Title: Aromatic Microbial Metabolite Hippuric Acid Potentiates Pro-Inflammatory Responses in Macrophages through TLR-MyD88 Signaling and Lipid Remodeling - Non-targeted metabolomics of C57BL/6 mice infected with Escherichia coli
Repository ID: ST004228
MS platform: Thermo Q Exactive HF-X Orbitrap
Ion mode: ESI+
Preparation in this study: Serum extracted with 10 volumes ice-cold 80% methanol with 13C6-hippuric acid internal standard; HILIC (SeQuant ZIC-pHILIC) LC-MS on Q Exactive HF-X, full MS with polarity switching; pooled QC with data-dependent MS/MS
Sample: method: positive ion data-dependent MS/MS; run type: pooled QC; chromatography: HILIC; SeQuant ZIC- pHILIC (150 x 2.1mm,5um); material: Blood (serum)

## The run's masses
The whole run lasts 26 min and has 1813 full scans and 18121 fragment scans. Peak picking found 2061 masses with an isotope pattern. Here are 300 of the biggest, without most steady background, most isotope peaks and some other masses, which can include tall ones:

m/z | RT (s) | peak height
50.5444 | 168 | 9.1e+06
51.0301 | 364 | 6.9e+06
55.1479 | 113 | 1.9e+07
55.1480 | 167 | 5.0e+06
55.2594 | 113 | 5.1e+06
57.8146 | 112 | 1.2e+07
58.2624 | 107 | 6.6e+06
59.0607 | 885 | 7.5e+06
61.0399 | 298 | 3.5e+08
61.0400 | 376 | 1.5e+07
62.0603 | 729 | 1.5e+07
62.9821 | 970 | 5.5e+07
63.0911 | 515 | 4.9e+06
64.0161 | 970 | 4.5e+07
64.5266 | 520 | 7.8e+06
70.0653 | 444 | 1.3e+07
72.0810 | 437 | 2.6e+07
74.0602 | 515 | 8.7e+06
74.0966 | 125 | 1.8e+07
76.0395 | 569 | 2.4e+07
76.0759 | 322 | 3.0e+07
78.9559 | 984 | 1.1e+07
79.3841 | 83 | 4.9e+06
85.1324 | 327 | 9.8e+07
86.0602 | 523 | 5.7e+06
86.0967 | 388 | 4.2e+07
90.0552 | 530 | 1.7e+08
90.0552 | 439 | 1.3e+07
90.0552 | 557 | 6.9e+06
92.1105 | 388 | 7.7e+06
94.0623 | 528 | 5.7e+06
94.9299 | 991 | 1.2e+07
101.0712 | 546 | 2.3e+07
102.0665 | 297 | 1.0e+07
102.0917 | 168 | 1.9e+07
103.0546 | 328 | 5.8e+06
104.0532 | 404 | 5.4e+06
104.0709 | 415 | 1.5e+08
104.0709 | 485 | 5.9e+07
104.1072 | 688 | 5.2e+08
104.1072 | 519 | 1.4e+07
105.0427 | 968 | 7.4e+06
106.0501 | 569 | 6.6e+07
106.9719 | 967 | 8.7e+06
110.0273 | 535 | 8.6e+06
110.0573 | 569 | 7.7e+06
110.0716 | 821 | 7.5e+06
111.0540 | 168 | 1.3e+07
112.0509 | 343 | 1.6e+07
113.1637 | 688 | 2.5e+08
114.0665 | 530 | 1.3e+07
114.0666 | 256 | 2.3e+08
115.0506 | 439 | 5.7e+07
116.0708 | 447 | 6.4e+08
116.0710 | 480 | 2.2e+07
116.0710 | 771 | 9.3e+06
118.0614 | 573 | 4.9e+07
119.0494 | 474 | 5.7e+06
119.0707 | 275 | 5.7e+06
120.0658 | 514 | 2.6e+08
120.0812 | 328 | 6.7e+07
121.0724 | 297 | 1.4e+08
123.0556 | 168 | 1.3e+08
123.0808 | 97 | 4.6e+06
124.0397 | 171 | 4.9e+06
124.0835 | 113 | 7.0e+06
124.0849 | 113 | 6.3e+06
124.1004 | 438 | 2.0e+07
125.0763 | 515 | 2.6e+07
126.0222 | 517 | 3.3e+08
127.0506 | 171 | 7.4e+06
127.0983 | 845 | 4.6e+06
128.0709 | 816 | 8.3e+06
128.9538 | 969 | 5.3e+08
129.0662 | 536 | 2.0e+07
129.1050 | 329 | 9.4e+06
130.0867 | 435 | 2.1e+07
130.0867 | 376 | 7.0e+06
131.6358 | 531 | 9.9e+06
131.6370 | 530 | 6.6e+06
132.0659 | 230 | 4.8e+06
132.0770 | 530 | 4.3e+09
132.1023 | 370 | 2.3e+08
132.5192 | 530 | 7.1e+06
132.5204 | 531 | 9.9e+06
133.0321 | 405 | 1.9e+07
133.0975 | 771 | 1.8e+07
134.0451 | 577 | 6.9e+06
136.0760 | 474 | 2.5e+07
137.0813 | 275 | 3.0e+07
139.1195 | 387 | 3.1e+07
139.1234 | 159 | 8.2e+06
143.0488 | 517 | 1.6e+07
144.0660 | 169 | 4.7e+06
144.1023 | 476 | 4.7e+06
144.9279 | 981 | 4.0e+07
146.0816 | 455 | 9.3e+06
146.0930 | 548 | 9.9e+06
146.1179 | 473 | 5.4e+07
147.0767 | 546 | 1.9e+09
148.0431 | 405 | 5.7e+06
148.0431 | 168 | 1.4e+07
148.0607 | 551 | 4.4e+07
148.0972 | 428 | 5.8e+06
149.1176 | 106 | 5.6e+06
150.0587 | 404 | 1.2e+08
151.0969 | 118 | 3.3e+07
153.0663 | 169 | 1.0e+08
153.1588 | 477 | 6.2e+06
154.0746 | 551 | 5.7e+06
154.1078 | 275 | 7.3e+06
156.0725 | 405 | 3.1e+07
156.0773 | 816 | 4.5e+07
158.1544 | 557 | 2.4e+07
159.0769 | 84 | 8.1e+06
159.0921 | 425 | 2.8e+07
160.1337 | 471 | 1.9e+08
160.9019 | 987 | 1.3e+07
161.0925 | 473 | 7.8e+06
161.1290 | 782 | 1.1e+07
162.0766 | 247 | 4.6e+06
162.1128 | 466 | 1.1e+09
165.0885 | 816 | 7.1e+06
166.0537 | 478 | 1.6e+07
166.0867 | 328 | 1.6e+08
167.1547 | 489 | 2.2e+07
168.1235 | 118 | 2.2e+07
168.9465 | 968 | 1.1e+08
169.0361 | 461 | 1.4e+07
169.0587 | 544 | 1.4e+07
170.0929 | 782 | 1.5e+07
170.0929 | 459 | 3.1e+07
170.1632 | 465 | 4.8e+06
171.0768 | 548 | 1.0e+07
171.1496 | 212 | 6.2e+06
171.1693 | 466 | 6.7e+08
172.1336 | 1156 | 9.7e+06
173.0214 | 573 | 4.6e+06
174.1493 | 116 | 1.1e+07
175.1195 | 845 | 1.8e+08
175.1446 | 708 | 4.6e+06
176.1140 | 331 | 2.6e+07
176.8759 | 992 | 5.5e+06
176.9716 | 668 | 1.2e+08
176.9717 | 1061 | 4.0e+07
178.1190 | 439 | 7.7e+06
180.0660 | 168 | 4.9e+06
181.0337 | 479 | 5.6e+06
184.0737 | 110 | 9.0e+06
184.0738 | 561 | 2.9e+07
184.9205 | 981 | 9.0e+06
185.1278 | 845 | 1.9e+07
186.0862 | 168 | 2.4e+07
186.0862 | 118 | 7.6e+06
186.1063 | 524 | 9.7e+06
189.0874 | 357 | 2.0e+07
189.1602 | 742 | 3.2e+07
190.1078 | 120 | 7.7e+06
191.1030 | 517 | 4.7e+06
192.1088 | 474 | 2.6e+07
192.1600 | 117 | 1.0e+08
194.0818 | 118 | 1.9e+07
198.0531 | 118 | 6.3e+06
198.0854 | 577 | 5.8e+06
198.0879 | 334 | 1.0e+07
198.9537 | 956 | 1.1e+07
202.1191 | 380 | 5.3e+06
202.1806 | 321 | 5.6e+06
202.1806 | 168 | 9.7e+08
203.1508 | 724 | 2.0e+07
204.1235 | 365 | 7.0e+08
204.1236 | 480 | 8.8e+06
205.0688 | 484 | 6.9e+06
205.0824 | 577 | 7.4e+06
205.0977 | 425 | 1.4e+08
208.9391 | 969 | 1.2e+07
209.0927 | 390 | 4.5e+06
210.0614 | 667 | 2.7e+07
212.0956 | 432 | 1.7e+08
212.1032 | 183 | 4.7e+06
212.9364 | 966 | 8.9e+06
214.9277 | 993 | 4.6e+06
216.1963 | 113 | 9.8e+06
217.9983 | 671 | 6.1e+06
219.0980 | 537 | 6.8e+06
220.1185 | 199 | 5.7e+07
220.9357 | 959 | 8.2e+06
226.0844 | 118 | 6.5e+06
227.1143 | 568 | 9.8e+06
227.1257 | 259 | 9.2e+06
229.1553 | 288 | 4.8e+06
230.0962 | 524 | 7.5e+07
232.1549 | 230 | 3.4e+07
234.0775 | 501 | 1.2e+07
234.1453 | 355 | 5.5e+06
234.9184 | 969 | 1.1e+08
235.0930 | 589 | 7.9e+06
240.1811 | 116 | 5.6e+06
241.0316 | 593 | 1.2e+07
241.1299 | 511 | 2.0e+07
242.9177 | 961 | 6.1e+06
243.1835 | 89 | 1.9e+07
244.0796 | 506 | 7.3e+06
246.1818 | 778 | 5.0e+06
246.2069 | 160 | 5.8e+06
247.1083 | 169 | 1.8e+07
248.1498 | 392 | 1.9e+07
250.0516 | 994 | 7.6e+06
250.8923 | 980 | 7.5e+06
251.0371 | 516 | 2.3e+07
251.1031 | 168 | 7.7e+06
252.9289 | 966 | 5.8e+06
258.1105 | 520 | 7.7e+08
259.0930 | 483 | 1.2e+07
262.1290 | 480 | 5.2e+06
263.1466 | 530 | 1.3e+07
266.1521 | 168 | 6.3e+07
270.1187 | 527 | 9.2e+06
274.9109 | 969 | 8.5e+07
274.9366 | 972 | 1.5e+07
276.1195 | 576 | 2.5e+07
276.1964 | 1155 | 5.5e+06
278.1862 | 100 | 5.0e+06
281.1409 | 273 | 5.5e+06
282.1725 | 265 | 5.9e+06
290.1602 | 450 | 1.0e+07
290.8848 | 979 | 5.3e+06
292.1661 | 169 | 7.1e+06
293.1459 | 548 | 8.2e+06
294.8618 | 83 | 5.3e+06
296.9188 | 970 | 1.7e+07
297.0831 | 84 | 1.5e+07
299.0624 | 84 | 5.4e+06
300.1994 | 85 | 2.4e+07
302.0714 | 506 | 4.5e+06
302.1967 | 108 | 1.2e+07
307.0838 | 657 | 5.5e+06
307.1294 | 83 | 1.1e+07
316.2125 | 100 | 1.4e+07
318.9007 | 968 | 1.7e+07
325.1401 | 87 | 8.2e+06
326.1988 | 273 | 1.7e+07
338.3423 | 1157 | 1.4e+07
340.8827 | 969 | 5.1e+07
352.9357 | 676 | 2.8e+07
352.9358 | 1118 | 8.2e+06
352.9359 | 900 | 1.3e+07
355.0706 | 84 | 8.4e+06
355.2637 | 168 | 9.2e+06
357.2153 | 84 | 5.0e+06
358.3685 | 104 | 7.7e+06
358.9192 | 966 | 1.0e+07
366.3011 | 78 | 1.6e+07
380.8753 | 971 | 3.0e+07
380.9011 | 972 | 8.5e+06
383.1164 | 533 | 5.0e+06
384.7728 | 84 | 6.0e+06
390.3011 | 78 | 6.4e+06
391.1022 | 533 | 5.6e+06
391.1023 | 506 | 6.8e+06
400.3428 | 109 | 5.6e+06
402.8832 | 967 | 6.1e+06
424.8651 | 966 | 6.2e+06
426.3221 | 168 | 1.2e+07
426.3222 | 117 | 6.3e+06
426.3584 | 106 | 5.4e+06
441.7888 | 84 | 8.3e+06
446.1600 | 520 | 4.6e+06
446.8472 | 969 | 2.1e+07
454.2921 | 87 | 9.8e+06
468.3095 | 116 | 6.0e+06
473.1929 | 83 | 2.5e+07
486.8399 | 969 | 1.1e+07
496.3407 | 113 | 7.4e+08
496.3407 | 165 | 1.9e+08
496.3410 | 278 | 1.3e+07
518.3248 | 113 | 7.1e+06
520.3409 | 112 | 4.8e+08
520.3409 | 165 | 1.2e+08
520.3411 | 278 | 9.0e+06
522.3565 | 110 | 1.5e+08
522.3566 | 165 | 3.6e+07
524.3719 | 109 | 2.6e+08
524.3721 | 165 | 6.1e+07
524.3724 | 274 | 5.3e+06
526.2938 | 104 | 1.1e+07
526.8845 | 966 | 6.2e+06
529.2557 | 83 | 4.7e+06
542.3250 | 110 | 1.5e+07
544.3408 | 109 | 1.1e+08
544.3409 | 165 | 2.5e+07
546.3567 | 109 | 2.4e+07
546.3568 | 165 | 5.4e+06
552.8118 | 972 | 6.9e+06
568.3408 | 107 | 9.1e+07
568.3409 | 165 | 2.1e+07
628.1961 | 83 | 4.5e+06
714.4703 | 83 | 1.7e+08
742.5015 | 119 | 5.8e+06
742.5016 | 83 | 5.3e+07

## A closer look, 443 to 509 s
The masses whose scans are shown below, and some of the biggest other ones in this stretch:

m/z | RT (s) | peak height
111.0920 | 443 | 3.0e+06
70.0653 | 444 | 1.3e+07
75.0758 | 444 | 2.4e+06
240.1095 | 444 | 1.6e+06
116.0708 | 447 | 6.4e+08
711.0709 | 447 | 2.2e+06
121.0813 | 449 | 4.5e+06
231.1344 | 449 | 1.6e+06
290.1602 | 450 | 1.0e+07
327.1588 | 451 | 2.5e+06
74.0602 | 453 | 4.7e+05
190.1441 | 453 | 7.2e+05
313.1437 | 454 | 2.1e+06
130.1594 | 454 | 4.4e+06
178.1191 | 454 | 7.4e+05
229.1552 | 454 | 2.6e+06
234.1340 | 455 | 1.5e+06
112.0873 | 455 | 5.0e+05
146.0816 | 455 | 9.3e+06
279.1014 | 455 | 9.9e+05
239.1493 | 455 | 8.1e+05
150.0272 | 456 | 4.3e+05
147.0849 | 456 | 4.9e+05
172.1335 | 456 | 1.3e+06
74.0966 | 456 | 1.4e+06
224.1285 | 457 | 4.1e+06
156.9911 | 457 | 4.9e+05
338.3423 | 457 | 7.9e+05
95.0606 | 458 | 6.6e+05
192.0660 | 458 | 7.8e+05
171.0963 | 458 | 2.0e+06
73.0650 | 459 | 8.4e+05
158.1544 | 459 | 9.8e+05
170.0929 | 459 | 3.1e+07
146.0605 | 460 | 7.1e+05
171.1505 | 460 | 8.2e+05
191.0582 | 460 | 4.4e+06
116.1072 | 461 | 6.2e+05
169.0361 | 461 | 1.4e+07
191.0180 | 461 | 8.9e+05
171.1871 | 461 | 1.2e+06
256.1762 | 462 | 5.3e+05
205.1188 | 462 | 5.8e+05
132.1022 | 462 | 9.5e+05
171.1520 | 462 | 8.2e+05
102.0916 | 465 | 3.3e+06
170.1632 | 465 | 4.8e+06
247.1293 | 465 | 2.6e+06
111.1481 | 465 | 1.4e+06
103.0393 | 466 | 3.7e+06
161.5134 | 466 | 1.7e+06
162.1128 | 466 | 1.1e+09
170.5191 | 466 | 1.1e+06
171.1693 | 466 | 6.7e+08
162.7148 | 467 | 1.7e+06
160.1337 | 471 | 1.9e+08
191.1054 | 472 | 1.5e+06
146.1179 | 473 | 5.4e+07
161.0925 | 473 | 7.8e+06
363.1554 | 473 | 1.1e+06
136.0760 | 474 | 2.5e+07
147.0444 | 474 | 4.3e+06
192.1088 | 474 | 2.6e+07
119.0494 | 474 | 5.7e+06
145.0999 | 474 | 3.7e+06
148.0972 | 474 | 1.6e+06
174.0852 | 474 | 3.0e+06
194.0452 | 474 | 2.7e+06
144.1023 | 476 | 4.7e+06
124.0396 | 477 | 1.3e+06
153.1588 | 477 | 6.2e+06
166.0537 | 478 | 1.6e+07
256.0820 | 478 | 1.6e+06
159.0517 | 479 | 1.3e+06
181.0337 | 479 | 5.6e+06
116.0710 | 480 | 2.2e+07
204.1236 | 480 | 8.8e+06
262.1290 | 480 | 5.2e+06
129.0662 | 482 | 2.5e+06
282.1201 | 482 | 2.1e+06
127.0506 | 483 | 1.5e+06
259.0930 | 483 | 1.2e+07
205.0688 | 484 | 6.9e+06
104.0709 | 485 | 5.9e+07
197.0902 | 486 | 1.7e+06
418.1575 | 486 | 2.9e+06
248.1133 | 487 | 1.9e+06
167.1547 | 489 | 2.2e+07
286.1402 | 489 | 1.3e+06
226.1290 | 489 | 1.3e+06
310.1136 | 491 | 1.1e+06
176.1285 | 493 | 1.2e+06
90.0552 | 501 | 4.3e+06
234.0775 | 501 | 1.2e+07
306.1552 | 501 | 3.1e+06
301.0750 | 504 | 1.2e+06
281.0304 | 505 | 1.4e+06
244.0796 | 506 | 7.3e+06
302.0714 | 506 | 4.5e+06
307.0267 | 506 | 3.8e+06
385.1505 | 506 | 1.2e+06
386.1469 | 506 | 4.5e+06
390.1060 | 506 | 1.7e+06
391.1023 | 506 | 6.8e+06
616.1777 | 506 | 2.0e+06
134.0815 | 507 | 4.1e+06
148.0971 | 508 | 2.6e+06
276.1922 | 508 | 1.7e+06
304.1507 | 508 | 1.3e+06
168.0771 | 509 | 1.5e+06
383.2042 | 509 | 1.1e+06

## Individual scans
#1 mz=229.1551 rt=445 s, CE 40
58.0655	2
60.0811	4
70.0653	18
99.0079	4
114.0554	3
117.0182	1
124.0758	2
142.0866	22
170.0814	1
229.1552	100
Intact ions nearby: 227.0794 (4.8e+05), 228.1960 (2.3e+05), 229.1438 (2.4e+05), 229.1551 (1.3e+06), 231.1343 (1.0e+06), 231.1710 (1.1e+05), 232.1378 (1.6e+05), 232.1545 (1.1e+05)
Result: Tentatively Tmap, CC(C(=O)N1CCCC1C(=O)[O-])[N+](C)(C)C (C11H21N2O3, [M]+). Estimated probability 0.70. Likely class: Carboxylic acids and derivatives.
Peak formulas, by exact mass: 58.0655 = C3H8N+; 60.0811 = C3H10N+; 70.0653 = C4H8N+; 99.0079 = C4H3O3+; 114.0554 = C5H8NO2+; 124.0758 = C7H10NO+; 142.0866 = C7H12NO2+ (C4H9NO lost); 170.0814 = C8H12NO3+ (C3H9N lost); 229.1552 = C11H21N2O3+ (precursor)
Ranked candidates for C11H20N2O3 [M]+: Tmap, CC(C(=O)N1CCCC1C(=O)[O-])[N+](C)(C)C (0.70); not listed (0.30)

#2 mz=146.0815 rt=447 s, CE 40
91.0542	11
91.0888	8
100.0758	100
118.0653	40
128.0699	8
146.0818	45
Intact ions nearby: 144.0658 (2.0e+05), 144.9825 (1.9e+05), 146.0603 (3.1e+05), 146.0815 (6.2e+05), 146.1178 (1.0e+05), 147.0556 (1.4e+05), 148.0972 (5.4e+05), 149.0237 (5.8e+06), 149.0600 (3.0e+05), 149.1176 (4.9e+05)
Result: Ion C6H12NO3+, likely [M+H]+ of C6H11NO3; structure open. Estimated probability 0.73.
Peak formulas, by exact mass: 100.0758 = C5H10NO+ (CH2O2 lost); 146.0818 = C6H12NO3+ (precursor)
Ranked candidates for C6H11NO3 [M+H]+: O=C(O)C1CCC(O)CN1 (0.14); N-(2-Carboxymethyl)-morpholine, O=C(O)CN1CCOCC1 (0.05); not listed (0.81)

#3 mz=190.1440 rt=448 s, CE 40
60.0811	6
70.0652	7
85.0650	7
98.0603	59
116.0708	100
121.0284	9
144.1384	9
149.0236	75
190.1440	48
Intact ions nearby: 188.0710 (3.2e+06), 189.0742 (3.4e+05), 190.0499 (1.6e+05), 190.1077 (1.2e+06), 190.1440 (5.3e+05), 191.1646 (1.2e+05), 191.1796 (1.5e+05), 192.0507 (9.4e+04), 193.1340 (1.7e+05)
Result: The ion is C9H20NO3+. Estimated probability 1.00.
Peak formulas, by exact mass: 60.0811 = C3H10N+; 70.0652 = C4H8N+; 85.0650 = C5H9O+; 98.0603 = C5H8NO+; 116.0708 = C5H10NO2+ (C4H10O lost); 144.1384 = C8H18NO+ (CH2O2 lost); 190.1440 = C9H20NO3+ (precursor)

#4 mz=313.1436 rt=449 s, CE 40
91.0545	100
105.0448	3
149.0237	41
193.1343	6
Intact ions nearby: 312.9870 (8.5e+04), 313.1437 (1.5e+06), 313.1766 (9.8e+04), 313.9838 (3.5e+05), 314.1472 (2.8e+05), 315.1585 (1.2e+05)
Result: Likely Benzyl butyl phthalate, CCCCOC(=O)c1ccccc1C(=O)OCc1ccccc1 or a close isomer (C19H20O4, [M+H]+). Estimated probability 0.86. Likely class: Benzene and substituted derivatives.
Peak formulas, by exact mass: 91.0545 = C7H7+; 149.0237 = C8H5O3+

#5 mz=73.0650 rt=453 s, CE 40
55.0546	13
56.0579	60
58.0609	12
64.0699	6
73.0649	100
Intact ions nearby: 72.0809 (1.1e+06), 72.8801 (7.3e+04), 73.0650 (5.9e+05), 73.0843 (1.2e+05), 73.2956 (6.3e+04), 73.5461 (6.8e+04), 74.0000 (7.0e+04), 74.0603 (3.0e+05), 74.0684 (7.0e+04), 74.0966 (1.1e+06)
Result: Ion C4H9O+, likely [M+H]+ of C4H8O; structure open.

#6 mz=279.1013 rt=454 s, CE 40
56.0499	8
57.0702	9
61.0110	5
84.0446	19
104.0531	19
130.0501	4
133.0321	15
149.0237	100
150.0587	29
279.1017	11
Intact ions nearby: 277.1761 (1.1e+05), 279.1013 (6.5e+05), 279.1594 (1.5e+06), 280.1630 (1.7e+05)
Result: Level 3: C10H18N2O5S | [M+H]+ | gamma-Glutamylmethionine or isomer | CSCCC(NC(=O)CCC(N)C(=O)O)C(=O)O.
Peak formulas, by exact mass: 56.0499 = C3H6N+; 61.0110 = C2H5S+; 84.0446 = C4H6NO+; 104.0531 = C4H10NS+; 130.0501 = C5H8NO3+; 133.0321 = C5H9O2S+; 149.0237 = C8H5O3+; 150.0587 = C5H12NO2S+; 279.1017 = C10H19N2O5S+ (precursor)

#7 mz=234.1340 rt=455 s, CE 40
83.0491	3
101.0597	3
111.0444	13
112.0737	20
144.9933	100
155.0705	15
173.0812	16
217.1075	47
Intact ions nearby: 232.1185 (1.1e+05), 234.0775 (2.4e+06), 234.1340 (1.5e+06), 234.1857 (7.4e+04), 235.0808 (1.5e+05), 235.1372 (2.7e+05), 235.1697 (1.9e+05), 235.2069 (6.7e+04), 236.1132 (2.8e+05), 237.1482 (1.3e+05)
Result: The ion is C10H20NO5+. The spectrum may be mixed.

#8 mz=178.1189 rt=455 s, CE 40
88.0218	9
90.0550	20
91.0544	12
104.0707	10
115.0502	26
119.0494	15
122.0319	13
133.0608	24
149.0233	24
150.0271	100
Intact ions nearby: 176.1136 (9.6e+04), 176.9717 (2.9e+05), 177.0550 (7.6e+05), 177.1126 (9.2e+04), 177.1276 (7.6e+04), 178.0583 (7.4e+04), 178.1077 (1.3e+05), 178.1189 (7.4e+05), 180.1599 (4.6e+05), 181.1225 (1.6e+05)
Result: The ion is C6H16N3O3+. This ion alone may not settle the call.

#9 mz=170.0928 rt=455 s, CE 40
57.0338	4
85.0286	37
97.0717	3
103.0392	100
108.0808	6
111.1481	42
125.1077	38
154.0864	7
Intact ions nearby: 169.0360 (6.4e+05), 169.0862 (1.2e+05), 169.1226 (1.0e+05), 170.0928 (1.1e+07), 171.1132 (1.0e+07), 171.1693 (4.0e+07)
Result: The ion is C7H12N3O2+. This scan alone may not settle the call. Some main peaks are unassigned, so the spectrum may be mixed.

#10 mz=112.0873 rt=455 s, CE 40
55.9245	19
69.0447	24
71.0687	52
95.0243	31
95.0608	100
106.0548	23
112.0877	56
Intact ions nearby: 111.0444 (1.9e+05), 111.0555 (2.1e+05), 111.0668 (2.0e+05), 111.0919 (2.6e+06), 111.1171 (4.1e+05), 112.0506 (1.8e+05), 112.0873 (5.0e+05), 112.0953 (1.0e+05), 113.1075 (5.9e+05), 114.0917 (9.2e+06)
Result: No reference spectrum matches. Formula: undetermined. Neutral losses: NH3 to 95.0608. By mass alone: 95.0608 C5H7N2+, 69.0447 C3H5N2+. The spectrum may be mixed.

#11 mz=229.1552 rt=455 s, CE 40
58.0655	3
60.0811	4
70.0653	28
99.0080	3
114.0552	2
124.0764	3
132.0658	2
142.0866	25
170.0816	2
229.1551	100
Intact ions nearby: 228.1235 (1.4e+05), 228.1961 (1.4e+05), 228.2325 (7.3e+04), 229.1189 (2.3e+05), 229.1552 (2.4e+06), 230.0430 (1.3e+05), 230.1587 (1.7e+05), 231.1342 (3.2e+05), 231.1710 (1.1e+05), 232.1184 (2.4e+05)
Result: Tentatively Tmap, CC(C(=O)N1CCCC1C(=O)[O-])[N+](C)(C)C (C11H21N2O3, [M]+). Estimated probability 0.70. Likely class: Carboxylic acids and derivatives.
Peak formulas, by exact mass: 58.0655 = C3H8N+; 60.0811 = C3H10N+; 70.0653 = C4H8N+; 99.0080 = C4H3O3+; 114.0552 = C5H8NO2+; 124.0764 = C7H10NO+; 132.0658 = C5H10NO3+ (C6H11N lost); 142.0866 = C7H12NO2+ (C4H9NO lost); 170.0816 = C8H12NO3+ (C3H9N lost); 229.1551 = C11H21N2O3+ (precursor)
Ranked candidates for C11H20N2O3 [M]+: Tmap, CC(C(=O)N1CCCC1C(=O)[O-])[N+](C)(C)C (0.70); not listed (0.30)

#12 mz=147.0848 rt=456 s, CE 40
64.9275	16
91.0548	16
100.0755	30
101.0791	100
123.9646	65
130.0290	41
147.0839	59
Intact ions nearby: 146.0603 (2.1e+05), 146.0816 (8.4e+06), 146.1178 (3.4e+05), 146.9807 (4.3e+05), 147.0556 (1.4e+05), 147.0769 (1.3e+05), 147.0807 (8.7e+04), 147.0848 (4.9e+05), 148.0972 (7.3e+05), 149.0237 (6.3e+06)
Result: The ion is C6H12NO3+. The selected precursor is its M+1 isotope peak. The spectrum may be mixed.

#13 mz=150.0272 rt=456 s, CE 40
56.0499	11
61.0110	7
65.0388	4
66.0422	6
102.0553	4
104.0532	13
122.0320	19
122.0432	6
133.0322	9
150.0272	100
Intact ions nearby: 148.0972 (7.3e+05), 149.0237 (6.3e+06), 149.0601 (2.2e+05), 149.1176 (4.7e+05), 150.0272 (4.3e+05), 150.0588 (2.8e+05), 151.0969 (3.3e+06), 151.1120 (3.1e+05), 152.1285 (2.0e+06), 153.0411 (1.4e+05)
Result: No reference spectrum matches. Formula: undetermined. Neutral losses: CO to 122.0320.

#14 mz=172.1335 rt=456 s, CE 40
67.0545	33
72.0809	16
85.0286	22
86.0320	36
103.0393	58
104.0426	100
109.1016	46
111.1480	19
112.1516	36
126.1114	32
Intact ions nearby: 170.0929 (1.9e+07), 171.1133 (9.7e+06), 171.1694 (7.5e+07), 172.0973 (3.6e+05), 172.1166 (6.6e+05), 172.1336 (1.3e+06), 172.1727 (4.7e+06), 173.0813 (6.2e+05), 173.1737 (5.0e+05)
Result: Best ion formula, uncertain: C9H18NO2+. The spectrum may be mixed.

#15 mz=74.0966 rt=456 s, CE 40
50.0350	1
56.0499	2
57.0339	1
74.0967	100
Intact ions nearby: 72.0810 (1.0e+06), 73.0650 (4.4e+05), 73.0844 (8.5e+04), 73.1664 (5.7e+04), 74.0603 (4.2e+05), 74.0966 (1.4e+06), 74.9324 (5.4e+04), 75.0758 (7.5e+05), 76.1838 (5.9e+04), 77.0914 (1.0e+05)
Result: The ion is C4H12N+.

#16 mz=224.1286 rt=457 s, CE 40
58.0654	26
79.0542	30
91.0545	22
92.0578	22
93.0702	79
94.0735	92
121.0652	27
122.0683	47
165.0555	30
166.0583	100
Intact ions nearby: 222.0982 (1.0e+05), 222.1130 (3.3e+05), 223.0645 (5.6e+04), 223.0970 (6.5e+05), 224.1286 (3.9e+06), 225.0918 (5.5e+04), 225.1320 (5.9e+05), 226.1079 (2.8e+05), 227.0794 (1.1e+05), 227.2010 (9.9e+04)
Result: Best ion formula, uncertain: C12H18NO3+. Some main peaks are unassigned, so the spectrum may be mixed.

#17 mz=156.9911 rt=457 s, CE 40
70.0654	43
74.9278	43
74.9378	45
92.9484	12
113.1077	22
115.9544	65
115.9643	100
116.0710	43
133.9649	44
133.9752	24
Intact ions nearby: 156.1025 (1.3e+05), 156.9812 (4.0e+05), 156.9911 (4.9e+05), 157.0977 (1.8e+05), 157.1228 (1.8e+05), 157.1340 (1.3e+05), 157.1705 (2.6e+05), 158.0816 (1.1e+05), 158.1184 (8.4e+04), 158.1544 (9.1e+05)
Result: Reads as inorganic or metal-containing ion. Estimated probability 0.80. The spectrum may be mixed.

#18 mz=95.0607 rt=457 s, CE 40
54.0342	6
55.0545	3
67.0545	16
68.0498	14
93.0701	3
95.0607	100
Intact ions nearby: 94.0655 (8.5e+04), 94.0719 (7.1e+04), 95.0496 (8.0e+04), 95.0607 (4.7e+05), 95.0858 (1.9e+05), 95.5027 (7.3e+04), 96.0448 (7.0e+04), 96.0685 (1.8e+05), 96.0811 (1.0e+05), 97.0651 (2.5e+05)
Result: The ion is C5H7N2+. Estimated probability 1.00.
Peak formulas, by exact mass: 54.0342 = C3H4N+ (C2H3N lost); 55.0545 = C4H7+ (CN2 lost); 68.0498 = C4H6N+ (HCN lost); 95.0607 = C5H7N2+ (precursor)

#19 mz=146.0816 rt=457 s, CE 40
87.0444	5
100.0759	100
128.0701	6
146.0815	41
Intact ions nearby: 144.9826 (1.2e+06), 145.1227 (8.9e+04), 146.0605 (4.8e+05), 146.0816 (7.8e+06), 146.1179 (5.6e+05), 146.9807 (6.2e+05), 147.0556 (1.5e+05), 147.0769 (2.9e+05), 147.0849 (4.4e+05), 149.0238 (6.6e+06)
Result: Ion C6H12NO3+, likely [M+H]+ of C6H11NO3; structure open. Estimated probability 0.82.
Peak formulas, by exact mass: 87.0444 = C4H7O2+ (C2H5NO lost); 100.0759 = C5H10NO+ (CH2O2 lost); 128.0701 = C6H10NO2+ (H2O lost); 146.0815 = C6H12NO3+ (precursor)
Ranked candidates for C6H11NO3 [M+H]+: O=C(O)C1CCC(O)CN1 (0.07); N-(2-Carboxymethyl)-morpholine, O=C(O)CN1CCOCC1 (0.05); N-butyrylglycine, CCCC(=O)NCC(=O)O (0.04); not listed (0.84)

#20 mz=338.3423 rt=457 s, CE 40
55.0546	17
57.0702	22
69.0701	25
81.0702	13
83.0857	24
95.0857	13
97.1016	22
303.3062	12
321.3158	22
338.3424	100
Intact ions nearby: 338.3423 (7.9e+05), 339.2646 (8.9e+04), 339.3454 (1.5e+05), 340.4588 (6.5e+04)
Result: Ion C22H44NO+, likely [M+H]+ of C22H43NO; structure open. Estimated probability 0.93. Likely class: Fatty Acyls.
Peak formulas, by exact mass: 55.0546 = C4H7+; 57.0702 = C4H9+; 69.0701 = C5H9+; 81.0702 = C6H9+; 83.0857 = C6H11+; 95.0857 = C7H11+; 97.1016 = C7H13+; 303.3062 = C22H39+ (H2O + NH3 lost); 321.3158 = C22H41O+ (NH3 lost); 338.3424 = C22H44NO+ (precursor)

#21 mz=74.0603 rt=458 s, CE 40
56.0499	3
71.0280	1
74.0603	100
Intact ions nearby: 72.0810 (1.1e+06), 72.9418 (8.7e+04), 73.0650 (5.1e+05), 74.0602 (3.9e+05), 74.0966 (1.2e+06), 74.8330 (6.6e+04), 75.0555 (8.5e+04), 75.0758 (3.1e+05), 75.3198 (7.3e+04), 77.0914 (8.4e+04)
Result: The ion is C3H8NO+. Possibly formed in the source. Estimated probability 0.98. The spectrum may be mixed.
Peak formulas, by exact mass: 56.0499 = C3H6N+ (H2O lost); 74.0603 = C3H8NO+ (precursor)

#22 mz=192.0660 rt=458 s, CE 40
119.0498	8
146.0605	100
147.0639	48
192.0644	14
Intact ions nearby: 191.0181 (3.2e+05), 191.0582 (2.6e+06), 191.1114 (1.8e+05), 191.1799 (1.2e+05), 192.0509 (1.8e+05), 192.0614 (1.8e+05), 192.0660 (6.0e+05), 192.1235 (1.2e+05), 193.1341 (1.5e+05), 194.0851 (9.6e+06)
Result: Tentatively 5-hydroxyindole-3-acetic acid, O=C(O)Cc1c[nH]c2ccc(O)cc12 (C10H9NO3, [M+H]+). Estimated probability 0.55.
Peak formulas, by exact mass: 119.0498 = C8H7O+ (C2H3NO2 lost); 146.0605 = C9H8NO+ (CH2O2 lost); 192.0644 = C10H10NO3+ (precursor)
Ranked candidates for C10H9NO3 [M+H]+: 5-hydroxyindole-3-acetic acid, O=C(O)Cc1c[nH]c2ccc(O)cc12 (0.55); (2-oxo-2,3-dihydro-1H-indol-3-yl)acetic acid, O=C(O)CC1C(O)=Nc2ccccc21 (0.07); not listed (0.38)

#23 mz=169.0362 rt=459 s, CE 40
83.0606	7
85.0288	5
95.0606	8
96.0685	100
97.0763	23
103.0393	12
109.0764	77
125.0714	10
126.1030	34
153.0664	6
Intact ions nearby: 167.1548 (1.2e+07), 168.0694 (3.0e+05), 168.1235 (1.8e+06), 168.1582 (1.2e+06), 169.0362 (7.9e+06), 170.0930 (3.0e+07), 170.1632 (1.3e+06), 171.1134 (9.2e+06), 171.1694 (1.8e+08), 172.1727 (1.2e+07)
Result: The ion is C5H5N4O3+. This scan alone may not settle the call. Some main peaks are unassigned, so the spectrum may be mixed.

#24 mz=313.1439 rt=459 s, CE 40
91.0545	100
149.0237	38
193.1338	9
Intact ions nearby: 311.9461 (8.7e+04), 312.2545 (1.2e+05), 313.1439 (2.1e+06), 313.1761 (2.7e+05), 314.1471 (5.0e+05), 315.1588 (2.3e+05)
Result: Likely Benzyl butyl phthalate, CCCCOC(=O)c1ccccc1C(=O)OCc1ccccc1 or a close isomer (C19H20O4, [M+H]+). Estimated probability 0.86.
Peak formulas, by exact mass: 91.0545 = C7H7+; 149.0237 = C8H5O3+

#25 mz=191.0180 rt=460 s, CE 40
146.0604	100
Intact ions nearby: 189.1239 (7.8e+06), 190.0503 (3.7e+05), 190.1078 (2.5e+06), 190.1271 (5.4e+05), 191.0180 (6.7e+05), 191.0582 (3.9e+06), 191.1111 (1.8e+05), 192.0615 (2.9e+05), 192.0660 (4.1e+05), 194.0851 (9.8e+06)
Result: The ion is C5H4N4NaO3+. This ion alone may not settle the call. Some main peaks are unassigned, so the spectrum may be mixed. The spectrum may be mixed.

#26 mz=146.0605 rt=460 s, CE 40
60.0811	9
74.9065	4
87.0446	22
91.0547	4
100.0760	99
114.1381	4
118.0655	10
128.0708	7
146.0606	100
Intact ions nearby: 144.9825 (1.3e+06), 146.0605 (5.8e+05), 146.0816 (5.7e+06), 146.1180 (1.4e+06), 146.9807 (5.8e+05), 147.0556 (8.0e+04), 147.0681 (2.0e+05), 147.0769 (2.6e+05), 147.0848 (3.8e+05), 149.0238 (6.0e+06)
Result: The ion is C9H8NO+. Possibly formed in the source. The spectrum may be mixed.

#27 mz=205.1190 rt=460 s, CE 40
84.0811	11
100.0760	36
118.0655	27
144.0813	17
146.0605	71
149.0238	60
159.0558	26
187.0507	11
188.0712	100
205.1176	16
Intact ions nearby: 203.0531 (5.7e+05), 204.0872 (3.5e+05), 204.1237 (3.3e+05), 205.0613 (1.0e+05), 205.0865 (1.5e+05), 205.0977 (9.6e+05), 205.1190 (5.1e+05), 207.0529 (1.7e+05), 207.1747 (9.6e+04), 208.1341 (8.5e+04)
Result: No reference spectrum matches. Formula: undetermined. By mass alone: 100.0760 C5H10NO+, 84.0811 C5H10N+. The spectrum may be mixed.

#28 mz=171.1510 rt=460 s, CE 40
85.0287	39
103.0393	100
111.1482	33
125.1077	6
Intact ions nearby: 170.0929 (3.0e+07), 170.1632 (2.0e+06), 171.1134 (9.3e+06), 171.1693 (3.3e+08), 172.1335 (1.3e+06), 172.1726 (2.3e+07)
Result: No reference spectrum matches. Formula: undetermined. By mass alone: 125.1077 C7H13N2+. The spectrum may be mixed.

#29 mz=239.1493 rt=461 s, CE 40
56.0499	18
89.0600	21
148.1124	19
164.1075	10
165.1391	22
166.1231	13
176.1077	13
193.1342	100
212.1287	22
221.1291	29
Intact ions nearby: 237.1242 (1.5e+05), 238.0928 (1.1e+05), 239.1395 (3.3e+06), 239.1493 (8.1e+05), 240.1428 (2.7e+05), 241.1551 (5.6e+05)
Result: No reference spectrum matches. Formula: undetermined. By mass alone: 166.1231 C10H16NO+, 165.1391 C10H17N2+, 164.1075 C10H14NO+, 89.0600 C4H9O2+, 56.0499 C3H6N+. The spectrum may be mixed.

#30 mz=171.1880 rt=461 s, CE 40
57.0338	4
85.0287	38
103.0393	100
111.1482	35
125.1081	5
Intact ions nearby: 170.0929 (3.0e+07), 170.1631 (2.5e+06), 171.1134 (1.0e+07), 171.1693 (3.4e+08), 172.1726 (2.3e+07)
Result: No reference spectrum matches. Formula: undetermined. The spectrum may be mixed.

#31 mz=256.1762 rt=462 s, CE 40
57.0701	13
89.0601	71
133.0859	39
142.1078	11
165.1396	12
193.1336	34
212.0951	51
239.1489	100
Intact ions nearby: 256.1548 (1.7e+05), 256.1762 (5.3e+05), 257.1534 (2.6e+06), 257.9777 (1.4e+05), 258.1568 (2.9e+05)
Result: [M+NH4]+ of C10H22O6; a weak lead is pentaethylene glycol, OCCOCCOCCOCCOCCO or something close to it. Estimated probability 0.70. Likely class: Organooxygen compounds.
Peak formulas, by exact mass: 57.0701 = C4H9+; 89.0601 = C4H9O2+; 133.0859 = C6H13O3+; 239.1489 = C10H23O6+ (NH3 lost)
Ranked candidates for C10H22O6 [M+NH4]+: pentaethylene glycol, OCCOCCOCCOCCOCCO (0.43); not listed (0.57)

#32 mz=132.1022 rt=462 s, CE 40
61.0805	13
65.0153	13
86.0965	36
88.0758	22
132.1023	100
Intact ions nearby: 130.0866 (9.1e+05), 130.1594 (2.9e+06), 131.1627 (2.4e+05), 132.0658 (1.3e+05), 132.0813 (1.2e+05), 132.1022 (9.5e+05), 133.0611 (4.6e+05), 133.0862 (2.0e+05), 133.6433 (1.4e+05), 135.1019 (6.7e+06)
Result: Ion C6H14NO2+, likely [M+H]+ of C6H13NO2; structure open. Estimated probability 0.78. Likely class: Carboxylic acids and derivatives.
Peak formulas, by exact mass: 86.0965 = C5H12N+ (CH2O2 lost); 88.0758 = C4H10NO+ (C2H4O lost); 132.1023 = C6H14NO2+ (precursor)
Ranked candidates for C6H13NO2 [M+H]+: Isoleucine, CCC(C)C(N)C(=O)O (0.11); Leucine, CC(C)CC(N)C(=O)O (0.04); not listed (0.85)

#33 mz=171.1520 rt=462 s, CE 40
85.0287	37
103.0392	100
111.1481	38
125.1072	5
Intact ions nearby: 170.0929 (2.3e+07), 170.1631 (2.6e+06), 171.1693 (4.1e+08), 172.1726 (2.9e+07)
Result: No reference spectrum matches. Formula: undetermined. The spectrum may be mixed.

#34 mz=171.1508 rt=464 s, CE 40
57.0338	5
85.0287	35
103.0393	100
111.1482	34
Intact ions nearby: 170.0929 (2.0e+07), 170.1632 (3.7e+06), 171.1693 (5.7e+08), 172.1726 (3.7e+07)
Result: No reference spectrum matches. Formula: undetermined. The spectrum may be mixed.

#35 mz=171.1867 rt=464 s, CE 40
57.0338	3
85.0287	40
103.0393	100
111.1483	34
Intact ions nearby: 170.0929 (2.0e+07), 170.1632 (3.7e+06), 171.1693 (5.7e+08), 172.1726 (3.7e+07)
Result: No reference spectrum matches. Formula: undetermined. The spectrum may be mixed.

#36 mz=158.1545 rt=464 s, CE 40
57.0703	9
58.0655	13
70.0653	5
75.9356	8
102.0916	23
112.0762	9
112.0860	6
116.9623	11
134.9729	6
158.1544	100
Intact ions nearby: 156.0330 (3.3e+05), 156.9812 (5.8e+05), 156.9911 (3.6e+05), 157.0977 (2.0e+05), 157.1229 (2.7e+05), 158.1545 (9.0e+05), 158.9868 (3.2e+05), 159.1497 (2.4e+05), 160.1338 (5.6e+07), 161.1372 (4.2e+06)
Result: Ion C9H20NO+, likely [M+H]+ of C9H19NO; structure open. Estimated probability 0.85.
Peak formulas, by exact mass: 57.0703 = C4H9+; 58.0655 = C3H8N+; 70.0653 = C4H8N+ (C5H12O lost); 102.0916 = C5H12NO+ (C4H8 lost); 158.1544 = C9H20NO+ (precursor)

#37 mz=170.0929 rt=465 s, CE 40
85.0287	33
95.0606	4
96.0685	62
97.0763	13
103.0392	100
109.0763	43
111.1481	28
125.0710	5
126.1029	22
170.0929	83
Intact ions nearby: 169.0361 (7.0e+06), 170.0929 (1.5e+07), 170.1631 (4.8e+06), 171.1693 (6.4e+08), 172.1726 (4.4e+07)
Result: Tentatively 3-methylhistidine, Cn1cncc1CC(N)C(=O)O (C7H11N3O2, [M+H]+). Estimated probability 0.50. Likely class: Carboxylic acids and derivatives.
Peak formulas, by exact mass: 85.0287 = C4H5O2+ (C3H7N3 lost); 95.0606 = C5H7N2+ (C2H5NO2 lost); 97.0763 = C5H9N2+ (C2H3NO2 lost); 109.0763 = C6H9N2+ (CH3NO2 lost); 125.0710 = C6H9N2O+ (CH3NO lost); 126.1029 = C6H12N3+ (CO2 lost); 170.0929 = C7H12N3O2+ (precursor)
Ranked candidates for C7H11N3O2 [M+H]+: 3-methylhistidine, Cn1cncc1CC(N)C(=O)O (0.50); not listed (0.50)

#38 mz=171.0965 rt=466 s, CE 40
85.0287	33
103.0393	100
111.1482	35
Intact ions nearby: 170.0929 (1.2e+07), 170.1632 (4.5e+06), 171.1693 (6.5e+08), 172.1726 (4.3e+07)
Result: Best ion formula, uncertain: C7H12N3O2+. The selected precursor is its M+1 isotope peak. The spectrum may be mixed.

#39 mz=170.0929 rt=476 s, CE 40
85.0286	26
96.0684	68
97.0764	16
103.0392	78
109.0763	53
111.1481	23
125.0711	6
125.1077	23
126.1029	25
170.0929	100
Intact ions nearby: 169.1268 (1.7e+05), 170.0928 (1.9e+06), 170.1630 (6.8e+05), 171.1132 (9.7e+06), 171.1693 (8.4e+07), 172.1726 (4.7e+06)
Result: Tentatively 3-methylhistidine, Cn1cncc1CC(N)C(=O)O (C7H11N3O2, [M+H]+). Estimated probability 0.51. Likely class: Carboxylic acids and derivatives.
Peak formulas, by exact mass: 85.0286 = C4H5O2+ (C3H7N3 lost); 97.0764 = C5H9N2+ (C2H3NO2 lost); 109.0763 = C6H9N2+ (CH3NO2 lost); 125.0711 = C6H9N2O+ (CH3NO lost); 126.1029 = C6H12N3+ (CO2 lost); 170.0929 = C7H12N3O2+ (precursor)
Ranked candidates for C7H11N3O2 [M+H]+: 3-methylhistidine, Cn1cncc1CC(N)C(=O)O (0.51); not listed (0.49)

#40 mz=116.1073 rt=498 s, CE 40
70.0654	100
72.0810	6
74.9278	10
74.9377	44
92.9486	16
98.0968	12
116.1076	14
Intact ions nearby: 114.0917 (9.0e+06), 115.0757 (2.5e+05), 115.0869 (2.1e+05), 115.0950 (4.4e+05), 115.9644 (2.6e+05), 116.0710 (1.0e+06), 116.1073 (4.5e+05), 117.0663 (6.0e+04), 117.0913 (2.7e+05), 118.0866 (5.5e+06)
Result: The ion is C6H14NO+. Estimated probability 1.00.
Peak formulas, by exact mass: 70.0654 = C4H8N+ (C2H6O lost); 72.0810 = C4H10N+ (C2H4O lost); 98.0968 = C6H12N+ (H2O lost); 116.1076 = C6H14NO+ (precursor)

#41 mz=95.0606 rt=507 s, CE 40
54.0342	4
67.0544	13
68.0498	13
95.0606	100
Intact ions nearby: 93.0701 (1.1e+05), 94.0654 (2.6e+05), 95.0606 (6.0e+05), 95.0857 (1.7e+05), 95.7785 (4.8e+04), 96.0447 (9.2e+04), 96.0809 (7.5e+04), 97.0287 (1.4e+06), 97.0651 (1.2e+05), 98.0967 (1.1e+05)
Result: The ion is C5H7N2+. Estimated probability 0.92.
Peak formulas, by exact mass: 54.0342 = C3H4N+ (C2H3N lost); 68.0498 = C4H6N+ (HCN lost); 95.0606 = C5H7N2+ (precursor)

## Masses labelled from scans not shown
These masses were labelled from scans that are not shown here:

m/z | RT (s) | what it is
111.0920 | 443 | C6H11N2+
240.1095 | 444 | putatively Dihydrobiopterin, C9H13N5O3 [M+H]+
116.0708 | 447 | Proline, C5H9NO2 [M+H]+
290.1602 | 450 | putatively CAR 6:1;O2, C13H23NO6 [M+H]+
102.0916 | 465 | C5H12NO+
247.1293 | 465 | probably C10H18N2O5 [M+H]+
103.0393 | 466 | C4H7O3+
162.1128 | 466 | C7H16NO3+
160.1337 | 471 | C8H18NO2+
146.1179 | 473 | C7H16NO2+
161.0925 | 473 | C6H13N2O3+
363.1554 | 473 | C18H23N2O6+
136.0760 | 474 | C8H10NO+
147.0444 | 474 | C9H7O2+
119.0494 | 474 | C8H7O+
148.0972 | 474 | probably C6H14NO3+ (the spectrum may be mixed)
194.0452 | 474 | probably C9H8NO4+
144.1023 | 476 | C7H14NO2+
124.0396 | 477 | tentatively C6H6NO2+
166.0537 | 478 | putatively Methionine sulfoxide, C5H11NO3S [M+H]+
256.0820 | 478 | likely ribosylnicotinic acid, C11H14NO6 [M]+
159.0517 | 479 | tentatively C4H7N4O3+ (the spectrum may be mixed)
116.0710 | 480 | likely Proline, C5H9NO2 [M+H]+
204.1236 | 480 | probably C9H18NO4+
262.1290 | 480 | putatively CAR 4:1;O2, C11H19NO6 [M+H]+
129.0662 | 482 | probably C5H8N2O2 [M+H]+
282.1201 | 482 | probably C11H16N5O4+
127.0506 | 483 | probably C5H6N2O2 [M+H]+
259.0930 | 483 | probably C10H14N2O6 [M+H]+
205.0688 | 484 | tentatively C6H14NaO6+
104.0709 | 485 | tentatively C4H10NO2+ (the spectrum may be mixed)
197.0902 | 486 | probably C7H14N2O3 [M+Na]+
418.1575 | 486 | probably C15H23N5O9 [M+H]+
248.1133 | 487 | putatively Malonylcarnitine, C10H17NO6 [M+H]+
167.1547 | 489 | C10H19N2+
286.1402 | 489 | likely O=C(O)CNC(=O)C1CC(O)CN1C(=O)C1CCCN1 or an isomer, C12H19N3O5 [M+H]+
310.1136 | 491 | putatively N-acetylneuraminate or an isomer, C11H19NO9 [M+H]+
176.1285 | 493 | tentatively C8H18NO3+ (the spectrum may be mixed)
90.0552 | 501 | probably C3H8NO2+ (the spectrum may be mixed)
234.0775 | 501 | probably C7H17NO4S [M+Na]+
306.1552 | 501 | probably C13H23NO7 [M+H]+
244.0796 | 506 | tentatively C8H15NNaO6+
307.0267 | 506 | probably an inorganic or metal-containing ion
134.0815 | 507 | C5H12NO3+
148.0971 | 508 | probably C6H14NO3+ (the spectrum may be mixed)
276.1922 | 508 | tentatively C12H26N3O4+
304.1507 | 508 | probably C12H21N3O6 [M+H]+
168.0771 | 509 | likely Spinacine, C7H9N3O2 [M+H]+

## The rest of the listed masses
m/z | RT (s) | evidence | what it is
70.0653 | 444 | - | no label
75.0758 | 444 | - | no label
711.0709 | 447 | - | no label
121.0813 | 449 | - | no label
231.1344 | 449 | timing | probably [2M+H]+ of the molecule that gives 116.0708 (Proline)
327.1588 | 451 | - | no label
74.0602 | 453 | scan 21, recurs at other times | probably C3H8NO+ (the spectrum may be mixed) (perhaps background, or a peak's tail)
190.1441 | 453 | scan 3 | C9H20NO3+
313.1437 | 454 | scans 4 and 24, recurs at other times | likely Benzyl butyl phthalate or an isomer, C19H20O4 [M+H]+, usually a lab contaminant (perhaps background, or a peak's tail)
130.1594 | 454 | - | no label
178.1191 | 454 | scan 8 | probably C6H16N3O3+
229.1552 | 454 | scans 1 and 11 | tentatively Tmap, C11H21N2O3 [M]+
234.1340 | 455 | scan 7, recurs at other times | probably C10H20NO5+ (the spectrum may be mixed) (perhaps background, or a peak's tail)
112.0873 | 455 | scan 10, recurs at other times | no label (perhaps background, or a peak's tail)
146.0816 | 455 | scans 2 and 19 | probably C6H11NO3 [M+H]+
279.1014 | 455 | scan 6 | tentatively gamma-Glutamylmethionine or an isomer, C10H18N2O5S [M+H]+
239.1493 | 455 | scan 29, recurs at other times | no label (perhaps background, or a peak's tail)
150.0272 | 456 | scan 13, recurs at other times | no label (perhaps background, or a peak's tail)
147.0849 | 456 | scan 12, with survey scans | probably an isotope peak of 146.0816
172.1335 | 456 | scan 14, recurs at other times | tentatively C9H18NO2+ (the spectrum may be mixed) (perhaps background, or a peak's tail)
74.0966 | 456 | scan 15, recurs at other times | probably C4H12N+ (perhaps background, or a peak's tail)
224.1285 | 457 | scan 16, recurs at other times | tentatively C12H18NO3+ (the spectrum may be mixed) (perhaps background, or a peak's tail)
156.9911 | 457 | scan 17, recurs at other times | probably an inorganic or metal-containing ion (perhaps background, or a peak's tail)
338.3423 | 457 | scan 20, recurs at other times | probably C22H43NO [M+H]+ (perhaps background, or a peak's tail)
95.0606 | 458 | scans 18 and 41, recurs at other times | C5H7N2+ (perhaps background, or a peak's tail)
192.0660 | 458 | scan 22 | tentatively 5-hydroxyindole-3-acetic acid, C10H9NO3 [M+H]+
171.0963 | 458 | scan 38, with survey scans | probably an isotope peak of 170.0929
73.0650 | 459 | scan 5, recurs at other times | probably C4H8O [M+H]+ (perhaps background, or a peak's tail)
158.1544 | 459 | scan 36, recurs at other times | probably C9H19NO [M+H]+ (perhaps background, or a peak's tail)
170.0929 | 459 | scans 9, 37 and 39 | tentatively 3-methylhistidine, C7H11N3O2 [M+H]+
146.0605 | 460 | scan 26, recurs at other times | probably C9H8NO+ (the spectrum may be mixed) (perhaps background, or a peak's tail)
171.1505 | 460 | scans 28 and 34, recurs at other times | no label (perhaps background, or a peak's tail)
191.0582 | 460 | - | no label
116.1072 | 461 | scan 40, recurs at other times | C6H14NO+ (perhaps background, or a peak's tail)
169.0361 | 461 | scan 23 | probably C5H5N4O3+ (the spectrum may be mixed)
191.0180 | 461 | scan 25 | probably C5H4N4NaO3+ (the spectrum may be mixed)
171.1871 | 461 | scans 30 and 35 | no label
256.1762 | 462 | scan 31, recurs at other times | tentatively pentaethylene glycol or an isomer, C10H22O6 [M+NH4]+, usually a lab contaminant (perhaps background, or a peak's tail)
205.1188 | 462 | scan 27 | no label
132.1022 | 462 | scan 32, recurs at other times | probably C6H13NO2 [M+H]+ (perhaps background, or a peak's tail)
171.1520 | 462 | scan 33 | no label
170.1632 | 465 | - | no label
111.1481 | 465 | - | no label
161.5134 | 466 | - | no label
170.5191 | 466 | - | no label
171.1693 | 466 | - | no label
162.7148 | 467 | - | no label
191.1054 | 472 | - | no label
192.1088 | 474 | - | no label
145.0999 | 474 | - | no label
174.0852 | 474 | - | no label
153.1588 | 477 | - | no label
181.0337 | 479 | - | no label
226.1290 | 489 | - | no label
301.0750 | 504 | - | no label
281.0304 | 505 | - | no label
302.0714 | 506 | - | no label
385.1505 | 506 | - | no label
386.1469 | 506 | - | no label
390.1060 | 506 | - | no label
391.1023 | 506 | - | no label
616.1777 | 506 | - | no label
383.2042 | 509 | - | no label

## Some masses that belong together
- At 447 s, 2 masses probably come from one molecule, Proline (C5H9NO2): 116.0708 [M+H]+ and 231.1344 [2M+H]+.